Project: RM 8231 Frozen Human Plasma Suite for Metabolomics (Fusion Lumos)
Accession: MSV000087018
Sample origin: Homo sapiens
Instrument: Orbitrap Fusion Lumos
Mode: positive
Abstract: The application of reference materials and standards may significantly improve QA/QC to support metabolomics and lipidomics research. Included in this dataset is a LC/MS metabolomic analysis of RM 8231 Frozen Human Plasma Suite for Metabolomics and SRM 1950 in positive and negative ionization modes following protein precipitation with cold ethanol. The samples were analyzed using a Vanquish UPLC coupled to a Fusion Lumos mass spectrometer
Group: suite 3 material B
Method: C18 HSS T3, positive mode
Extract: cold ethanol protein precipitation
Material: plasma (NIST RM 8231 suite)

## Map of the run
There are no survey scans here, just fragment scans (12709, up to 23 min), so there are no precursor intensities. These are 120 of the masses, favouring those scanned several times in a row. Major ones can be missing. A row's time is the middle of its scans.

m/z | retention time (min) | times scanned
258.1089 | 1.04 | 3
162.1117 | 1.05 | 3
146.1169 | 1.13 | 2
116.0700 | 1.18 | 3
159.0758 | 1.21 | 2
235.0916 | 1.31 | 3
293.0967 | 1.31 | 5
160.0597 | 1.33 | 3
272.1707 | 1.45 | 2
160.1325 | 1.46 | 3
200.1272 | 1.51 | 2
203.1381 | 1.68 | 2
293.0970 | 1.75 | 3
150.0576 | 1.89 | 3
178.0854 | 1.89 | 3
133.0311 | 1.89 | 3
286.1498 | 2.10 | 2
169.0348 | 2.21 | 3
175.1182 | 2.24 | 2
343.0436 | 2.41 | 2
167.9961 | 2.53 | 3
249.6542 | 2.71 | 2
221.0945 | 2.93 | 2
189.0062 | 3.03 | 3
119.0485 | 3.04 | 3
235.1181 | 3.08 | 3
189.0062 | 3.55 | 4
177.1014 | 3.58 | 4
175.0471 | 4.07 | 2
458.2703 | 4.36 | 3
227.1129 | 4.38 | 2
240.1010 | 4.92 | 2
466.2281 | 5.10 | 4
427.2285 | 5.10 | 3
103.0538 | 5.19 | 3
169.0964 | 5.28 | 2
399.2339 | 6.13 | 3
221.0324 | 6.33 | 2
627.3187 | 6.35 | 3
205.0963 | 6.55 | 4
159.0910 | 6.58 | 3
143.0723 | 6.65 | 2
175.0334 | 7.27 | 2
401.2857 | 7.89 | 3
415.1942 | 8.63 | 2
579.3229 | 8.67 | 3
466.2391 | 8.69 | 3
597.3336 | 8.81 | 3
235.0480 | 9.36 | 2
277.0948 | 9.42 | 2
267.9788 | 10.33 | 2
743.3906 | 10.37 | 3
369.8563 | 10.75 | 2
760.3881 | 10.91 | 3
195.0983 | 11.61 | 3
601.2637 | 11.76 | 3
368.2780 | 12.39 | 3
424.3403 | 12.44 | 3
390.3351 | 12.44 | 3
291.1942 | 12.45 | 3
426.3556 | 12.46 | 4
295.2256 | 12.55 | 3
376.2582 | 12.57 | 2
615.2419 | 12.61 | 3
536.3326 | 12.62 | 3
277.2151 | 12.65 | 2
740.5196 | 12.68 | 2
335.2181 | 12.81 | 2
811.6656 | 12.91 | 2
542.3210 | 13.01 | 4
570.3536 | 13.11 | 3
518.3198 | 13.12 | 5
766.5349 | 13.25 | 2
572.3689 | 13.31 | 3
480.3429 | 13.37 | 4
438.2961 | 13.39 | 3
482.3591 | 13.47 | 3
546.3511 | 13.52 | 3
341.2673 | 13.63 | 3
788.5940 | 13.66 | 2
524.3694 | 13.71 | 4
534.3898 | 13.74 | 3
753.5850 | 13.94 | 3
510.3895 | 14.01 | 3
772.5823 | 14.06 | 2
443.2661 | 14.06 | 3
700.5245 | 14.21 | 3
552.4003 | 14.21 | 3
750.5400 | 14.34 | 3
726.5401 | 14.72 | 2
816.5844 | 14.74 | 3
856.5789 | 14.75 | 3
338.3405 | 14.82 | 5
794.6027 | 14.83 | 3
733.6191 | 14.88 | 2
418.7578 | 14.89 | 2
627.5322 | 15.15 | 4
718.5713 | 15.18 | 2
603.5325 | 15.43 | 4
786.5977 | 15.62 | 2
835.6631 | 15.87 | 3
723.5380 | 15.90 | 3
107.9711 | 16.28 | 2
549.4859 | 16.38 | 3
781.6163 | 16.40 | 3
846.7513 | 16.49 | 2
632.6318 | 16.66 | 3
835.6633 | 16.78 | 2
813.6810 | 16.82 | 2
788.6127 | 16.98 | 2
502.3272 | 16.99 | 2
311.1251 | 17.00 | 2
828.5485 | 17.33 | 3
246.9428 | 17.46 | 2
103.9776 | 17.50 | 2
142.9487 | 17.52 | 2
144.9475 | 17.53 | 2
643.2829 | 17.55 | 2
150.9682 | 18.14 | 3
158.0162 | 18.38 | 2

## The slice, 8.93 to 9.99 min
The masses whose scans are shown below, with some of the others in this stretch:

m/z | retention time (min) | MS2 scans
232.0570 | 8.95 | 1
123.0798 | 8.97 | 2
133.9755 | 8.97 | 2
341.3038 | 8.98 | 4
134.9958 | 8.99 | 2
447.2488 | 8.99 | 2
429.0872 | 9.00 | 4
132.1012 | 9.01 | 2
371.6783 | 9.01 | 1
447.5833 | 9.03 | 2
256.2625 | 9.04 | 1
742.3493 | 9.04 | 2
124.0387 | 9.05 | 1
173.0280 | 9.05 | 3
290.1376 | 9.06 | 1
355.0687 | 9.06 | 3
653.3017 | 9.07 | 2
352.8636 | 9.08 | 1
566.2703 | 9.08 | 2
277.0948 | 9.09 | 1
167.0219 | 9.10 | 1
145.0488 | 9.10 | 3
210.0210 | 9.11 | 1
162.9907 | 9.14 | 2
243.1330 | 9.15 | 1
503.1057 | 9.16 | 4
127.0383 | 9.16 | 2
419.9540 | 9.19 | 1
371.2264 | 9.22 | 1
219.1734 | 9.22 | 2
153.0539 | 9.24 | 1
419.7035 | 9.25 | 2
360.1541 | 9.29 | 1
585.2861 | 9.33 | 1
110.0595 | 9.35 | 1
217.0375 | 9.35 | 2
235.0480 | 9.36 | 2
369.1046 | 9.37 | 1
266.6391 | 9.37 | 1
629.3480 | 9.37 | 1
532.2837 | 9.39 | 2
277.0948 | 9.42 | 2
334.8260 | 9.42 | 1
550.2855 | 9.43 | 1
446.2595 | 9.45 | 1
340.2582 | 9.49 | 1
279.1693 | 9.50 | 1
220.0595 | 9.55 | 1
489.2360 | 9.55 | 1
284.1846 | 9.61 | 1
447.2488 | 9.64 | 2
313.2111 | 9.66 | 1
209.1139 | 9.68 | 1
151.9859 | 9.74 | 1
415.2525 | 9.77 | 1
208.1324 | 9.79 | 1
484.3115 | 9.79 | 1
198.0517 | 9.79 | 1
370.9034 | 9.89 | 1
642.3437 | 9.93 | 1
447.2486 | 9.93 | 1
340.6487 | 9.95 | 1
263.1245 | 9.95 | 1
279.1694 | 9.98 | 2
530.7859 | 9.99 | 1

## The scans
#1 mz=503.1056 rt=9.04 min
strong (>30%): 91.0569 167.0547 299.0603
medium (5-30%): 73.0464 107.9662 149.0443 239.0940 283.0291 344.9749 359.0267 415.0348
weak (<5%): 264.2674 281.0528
Likely siloxane background ion.

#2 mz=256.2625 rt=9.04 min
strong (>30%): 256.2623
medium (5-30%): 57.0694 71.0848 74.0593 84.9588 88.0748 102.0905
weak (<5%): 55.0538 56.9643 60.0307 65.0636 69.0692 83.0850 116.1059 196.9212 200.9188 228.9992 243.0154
[M+H]+ of C16H33NO; probably Palmitamide, CCCCCCCCCCCCCCCC(N)=O or a near isomer. Likely class: Fatty Acyls.
Fragment ions:
- 256.2623 precursor
- 116.1059 C6H14NO+
- 102.0905 C5H12NO+
- 88.0748 C4H10NO+
- 83.0850 C6H11+
- 74.0593 C3H8NO+
- 71.0848 C5H11+
- 69.0692 C5H9+
- 57.0694 C4H9+
- 55.0538 C4H7+
Possible structures for C16H33NO [M+H]+ (probability):
- Palmitamide, CCCCCCCCCCCCCCCC(N)=O, p=45%
- something else, p=55%

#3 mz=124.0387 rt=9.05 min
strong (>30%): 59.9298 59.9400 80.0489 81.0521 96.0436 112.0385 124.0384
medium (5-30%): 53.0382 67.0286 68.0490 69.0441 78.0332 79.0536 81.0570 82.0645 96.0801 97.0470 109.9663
Likely formula C6H5NO2 ([M+H]+, ion C6H6NO2+).
Fragment ions:
- 124.0384 precursor
- 96.0436 C5H6NO+
- 80.0489 C5H6N+
- 78.0332 C5H4N+
- 68.0490 C4H6N+
- 53.0382 C4H5+
Possible structures for C6H5NO2 [M+H]+ (probability):
- nicotinic acid, O=C(O)c1cccnc1, p=22%
- 5-hydroxypyridine-2-carbaldehyde, O=Cc1ccc(O)cn1, p=11%
- something else, p=67%

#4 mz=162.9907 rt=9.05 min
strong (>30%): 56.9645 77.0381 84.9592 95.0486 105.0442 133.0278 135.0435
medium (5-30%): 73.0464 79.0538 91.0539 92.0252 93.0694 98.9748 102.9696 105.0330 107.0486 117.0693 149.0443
Likely calcium adduct ion: CaC3H7O5+.

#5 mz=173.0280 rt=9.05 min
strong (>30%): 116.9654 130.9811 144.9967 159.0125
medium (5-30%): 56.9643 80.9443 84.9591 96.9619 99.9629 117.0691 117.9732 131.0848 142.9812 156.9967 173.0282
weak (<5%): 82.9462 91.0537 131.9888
Likely inorganic or metal-containing ion. A better scan would help confirm this.

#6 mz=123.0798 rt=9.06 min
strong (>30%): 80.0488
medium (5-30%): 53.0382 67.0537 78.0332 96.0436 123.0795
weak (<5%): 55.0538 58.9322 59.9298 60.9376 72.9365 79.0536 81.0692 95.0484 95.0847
Best ion formula, uncertain: C8H11O+. Another ion of the same compound would help confirm this. Much of the strong signal is not assigned to this ion.

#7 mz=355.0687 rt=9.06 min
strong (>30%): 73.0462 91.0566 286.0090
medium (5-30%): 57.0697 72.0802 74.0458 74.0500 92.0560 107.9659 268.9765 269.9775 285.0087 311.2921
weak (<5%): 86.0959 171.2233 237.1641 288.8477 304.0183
Likely metal adduct ion. A better scan would help confirm this.

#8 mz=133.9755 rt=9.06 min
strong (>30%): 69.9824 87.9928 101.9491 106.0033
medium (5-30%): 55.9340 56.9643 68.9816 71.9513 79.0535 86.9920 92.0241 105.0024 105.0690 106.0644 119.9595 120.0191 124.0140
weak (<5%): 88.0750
Mass differences fit CH4O to 101.9491.

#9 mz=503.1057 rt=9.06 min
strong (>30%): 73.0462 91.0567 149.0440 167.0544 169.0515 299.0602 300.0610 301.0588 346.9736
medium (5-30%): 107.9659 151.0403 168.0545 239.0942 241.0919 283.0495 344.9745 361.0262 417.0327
Likely siloxane background ion.

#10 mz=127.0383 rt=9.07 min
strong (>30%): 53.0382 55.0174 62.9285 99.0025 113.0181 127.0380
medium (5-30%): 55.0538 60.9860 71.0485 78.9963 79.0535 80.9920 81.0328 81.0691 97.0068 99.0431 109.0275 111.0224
Best ion formula, uncertain: C6H7O3+.

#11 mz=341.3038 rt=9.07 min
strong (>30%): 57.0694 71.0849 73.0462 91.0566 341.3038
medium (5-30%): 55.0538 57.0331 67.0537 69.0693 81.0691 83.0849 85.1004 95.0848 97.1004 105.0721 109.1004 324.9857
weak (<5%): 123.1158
Composition C21H41O3+; not identified further. Likely class: Glycerolipids.
Fragment ions:
- 341.3038 precursor
- 123.1158 C9H15+
- 109.1004 C8H13+
- 97.1004 C7H13+
- 95.0848 C7H11+
- 85.1004 C6H13+
- 83.0849 C6H11+
- 81.0691 C6H9+
- 71.0849 C5H11+
- 69.0693 C5H9+
- 67.0537 C5H7+
- 57.0694 C4H9+
- 57.0331 C3H5O+
- 55.0538 C4H7+

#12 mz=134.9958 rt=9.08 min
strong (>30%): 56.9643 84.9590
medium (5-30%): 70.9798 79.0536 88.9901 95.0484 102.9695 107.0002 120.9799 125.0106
Likely calcium adduct ion: CaC2H7O4+.

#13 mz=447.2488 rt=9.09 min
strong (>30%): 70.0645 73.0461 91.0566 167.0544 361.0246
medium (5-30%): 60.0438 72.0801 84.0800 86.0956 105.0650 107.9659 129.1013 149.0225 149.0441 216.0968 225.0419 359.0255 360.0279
Fragments with one fitting formula: 129.1013 C6H13N2O+, 105.0650 C3H9N2O2+, 86.0956 C5H12N+, 84.0800 C5H10N+, 72.0801 C4H10N+, 70.0645 C4H8N+, 60.0438 C2H6NO+.

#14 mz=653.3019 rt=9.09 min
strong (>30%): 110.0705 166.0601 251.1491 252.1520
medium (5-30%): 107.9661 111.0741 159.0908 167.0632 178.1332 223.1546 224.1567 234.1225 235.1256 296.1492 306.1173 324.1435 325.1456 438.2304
Likely formula C31H40N8O8 ([M+H]+, ion C31H41N8O8+). A better scan would help confirm this.
Fragment ions:
- 324.1435 C17H18N5O2+
- 306.1173 C13H16N5O4+
- 296.1492 C16H18N5O+
- 251.1491 C12H19N4O2+
- 234.1225 C12H16N3O2+
- 178.1332 C10H16N3+
- 166.0601 C7H8N3O2+
- 159.0908 C10H11N2+
- 110.0705 C5H8N3+

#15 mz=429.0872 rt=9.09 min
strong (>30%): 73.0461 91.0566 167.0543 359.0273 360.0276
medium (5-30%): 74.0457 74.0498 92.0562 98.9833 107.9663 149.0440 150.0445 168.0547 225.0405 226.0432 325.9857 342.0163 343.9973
Likely siloxane background ion. A better scan would help confirm this.

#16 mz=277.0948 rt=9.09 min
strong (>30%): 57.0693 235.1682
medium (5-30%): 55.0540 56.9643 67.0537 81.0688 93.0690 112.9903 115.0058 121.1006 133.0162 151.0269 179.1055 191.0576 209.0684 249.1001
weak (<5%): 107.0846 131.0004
Likely calcium adduct ion: CaC10H21O6+.

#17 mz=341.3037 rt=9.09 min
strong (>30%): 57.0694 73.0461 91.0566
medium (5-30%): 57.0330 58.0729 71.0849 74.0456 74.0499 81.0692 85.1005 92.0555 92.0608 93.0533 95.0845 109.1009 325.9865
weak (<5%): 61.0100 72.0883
Composition C21H41O3+; not identified further. A better scan would help confirm this. Much of the strong signal is not assigned to this ion.

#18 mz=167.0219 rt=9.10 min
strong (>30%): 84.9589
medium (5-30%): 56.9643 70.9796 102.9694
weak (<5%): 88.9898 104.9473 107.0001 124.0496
Likely inorganic or metal-containing ion.

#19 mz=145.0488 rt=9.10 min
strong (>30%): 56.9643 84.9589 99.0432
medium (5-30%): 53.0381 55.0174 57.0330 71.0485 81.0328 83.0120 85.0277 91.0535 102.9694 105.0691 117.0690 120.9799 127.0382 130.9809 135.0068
Composition C6H9O4+; not identified further. Much of the strong signal is not assigned to this ion.

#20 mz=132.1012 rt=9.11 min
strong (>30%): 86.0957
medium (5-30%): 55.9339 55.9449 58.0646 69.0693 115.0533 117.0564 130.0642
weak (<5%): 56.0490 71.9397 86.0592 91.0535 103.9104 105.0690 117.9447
[M+H]+ of C6H13NO2; a weak lead is Isoleucine, CCC(C)C(N)C(=O)O or something close to it. Likely class: Carboxylic acids and derivatives.
Fragment ions:
- 86.0957 C5H12N+
- 86.0592 C4H8NO+
- 69.0693 C5H9+
- 58.0646 C3H8N+
- 56.0490 C3H6N+

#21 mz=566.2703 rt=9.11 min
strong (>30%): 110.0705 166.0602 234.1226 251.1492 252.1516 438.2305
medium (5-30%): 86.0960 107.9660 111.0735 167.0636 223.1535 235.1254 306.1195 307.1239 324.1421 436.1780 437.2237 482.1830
Fragments with one fitting formula: 110.0705 C5H8N3+, 86.0960 C5H12N+.

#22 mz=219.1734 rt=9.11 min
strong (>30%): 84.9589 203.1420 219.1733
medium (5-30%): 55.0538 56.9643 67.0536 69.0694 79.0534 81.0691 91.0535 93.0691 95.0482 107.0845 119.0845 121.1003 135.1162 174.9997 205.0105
Composition C15H23O+; not identified further.
Fragment ions:
- 219.1733 precursor
- 203.1420 C14H19O+
- 135.1162 C10H15+
- 121.1003 C9H13+
- 119.0845 C9H11+
- 107.0845 C8H11+
- 95.0482 C6H7O+
- 93.0691 C7H9+
- 91.0535 C7H7+
- 81.0691 C6H9+
- 79.0534 C6H7+
- 69.0694 C5H9+
- 67.0536 C5H7+
- 55.0538 C4H7+
Possible structures for C15H24O2 [M+H-H2O]+ (probability):
- 3,5-Di-tert-butyl-4-hydroxybenzyl alcohol, CC(C)(C)c1cc(CO)cc(C(C)(C)C)c1O, p=28%
- something else, p=72%

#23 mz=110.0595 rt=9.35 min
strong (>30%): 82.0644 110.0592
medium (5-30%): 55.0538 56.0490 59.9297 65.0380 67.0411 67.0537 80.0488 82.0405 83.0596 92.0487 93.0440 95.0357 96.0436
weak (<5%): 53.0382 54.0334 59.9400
Likely formula C6H7NO ([M+H]+, ion C6H8NO+).
Fragment ions:
- 110.0592 precursor
- 96.0436 C5H6NO+
- 95.0357 C5H5NO+•
- 92.0487 C6H6N+
- 82.0644 C5H8N+
- 80.0488 C5H6N+
- 67.0537 C5H7+
- 65.0380 C5H5+
- 56.0490 C3H6N+
- 55.0538 C4H7+
- 54.0334 C3H4N+
- 53.0382 C4H5+

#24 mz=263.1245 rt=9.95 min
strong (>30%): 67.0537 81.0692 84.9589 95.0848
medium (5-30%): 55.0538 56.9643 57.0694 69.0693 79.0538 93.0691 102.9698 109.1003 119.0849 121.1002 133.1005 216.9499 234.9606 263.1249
Fragments with one fitting formula: 133.1005 C10H13+, 121.1002 C9H13+, 119.0849 C9H11+, 109.1003 C8H13+, 95.0848 C7H11+, 93.0691 C7H9+, 81.0692 C6H9+, 79.0538 C6H7+, 69.0693 C5H9+, 67.0537 C5H7+, 57.0694 C4H9+, 55.0538 C4H7+.

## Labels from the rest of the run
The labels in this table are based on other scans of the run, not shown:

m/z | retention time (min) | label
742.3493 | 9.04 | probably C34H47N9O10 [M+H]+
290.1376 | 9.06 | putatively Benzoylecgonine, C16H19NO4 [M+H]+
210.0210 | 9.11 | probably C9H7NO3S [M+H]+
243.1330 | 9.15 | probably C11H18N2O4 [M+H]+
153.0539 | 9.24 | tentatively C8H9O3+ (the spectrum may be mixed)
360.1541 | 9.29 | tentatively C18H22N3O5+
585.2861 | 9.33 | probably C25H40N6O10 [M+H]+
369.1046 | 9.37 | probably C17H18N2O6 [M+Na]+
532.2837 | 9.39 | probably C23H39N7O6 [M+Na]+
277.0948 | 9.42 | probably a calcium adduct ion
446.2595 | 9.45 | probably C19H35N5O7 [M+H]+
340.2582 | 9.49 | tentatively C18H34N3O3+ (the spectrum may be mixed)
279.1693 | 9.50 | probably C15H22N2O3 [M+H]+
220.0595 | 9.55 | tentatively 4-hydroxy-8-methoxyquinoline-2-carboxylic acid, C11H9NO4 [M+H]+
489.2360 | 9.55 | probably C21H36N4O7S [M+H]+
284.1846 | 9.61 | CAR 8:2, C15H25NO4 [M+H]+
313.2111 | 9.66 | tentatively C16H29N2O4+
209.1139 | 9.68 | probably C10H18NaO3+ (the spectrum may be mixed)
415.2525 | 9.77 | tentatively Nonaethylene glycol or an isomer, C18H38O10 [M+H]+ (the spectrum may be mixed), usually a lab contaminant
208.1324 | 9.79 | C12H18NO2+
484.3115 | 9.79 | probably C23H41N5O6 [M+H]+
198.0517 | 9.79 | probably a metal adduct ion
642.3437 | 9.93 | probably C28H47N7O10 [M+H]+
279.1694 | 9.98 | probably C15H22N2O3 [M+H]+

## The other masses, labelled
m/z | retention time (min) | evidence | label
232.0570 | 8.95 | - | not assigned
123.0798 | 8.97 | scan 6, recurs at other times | tentatively C8H11O+ (the spectrum may be mixed) (perhaps background, or a peak's tail)
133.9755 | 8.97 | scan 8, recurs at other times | not assigned (perhaps background, or a peak's tail)
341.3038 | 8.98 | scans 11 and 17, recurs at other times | C21H41O3+ (perhaps background, or a peak's tail)
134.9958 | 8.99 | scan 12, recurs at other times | probably a calcium adduct ion (perhaps background, or a peak's tail)
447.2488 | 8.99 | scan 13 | not assigned
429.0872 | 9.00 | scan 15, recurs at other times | probably a siloxane background ion (perhaps background, or a peak's tail)
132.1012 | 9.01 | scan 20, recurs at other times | tentatively Isoleucine or an isomer, C6H13NO2 [M+H]+ (perhaps background, or a peak's tail)
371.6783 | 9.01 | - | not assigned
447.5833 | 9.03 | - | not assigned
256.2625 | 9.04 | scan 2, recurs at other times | likely Palmitamide or an isomer, C16H33NO [M+H]+, usually a lab contaminant (perhaps background, or a peak's tail)
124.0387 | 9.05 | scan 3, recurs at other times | probably C6H5NO2 [M+H]+ (perhaps background, or a peak's tail)
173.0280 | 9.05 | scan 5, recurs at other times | probably an inorganic or metal-containing ion (perhaps background, or a peak's tail)
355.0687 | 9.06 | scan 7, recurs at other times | probably a metal adduct ion (perhaps background, or a peak's tail)
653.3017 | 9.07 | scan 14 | probably C31H40N8O8 [M+H]+
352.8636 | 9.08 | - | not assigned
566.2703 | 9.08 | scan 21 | not assigned
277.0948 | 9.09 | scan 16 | probably a calcium adduct ion
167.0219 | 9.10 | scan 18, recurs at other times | probably an inorganic or metal-containing ion (perhaps background, or a peak's tail)
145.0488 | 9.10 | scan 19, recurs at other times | probably C6H9O4+ (the spectrum may be mixed) (perhaps background, or a peak's tail)
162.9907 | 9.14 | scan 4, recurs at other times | probably a calcium adduct ion (perhaps background, or a peak's tail)
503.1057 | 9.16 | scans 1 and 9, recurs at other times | probably a siloxane background ion (perhaps background, or a peak's tail)
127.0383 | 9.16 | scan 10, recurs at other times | tentatively C6H7O3+ (perhaps background, or a peak's tail)
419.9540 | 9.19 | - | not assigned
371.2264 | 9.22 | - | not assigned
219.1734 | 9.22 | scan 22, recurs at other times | C15H23O+ (perhaps background, or a peak's tail)
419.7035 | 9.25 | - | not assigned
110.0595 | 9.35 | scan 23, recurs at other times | probably C6H7NO [M+H]+ (perhaps background, or a peak's tail)
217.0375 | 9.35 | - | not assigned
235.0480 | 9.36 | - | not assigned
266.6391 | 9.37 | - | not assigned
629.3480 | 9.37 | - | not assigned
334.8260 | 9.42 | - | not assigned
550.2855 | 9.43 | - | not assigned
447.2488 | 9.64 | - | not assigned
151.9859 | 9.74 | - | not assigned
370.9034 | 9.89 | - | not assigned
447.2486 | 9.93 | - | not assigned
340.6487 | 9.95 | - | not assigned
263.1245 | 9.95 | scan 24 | not assigned
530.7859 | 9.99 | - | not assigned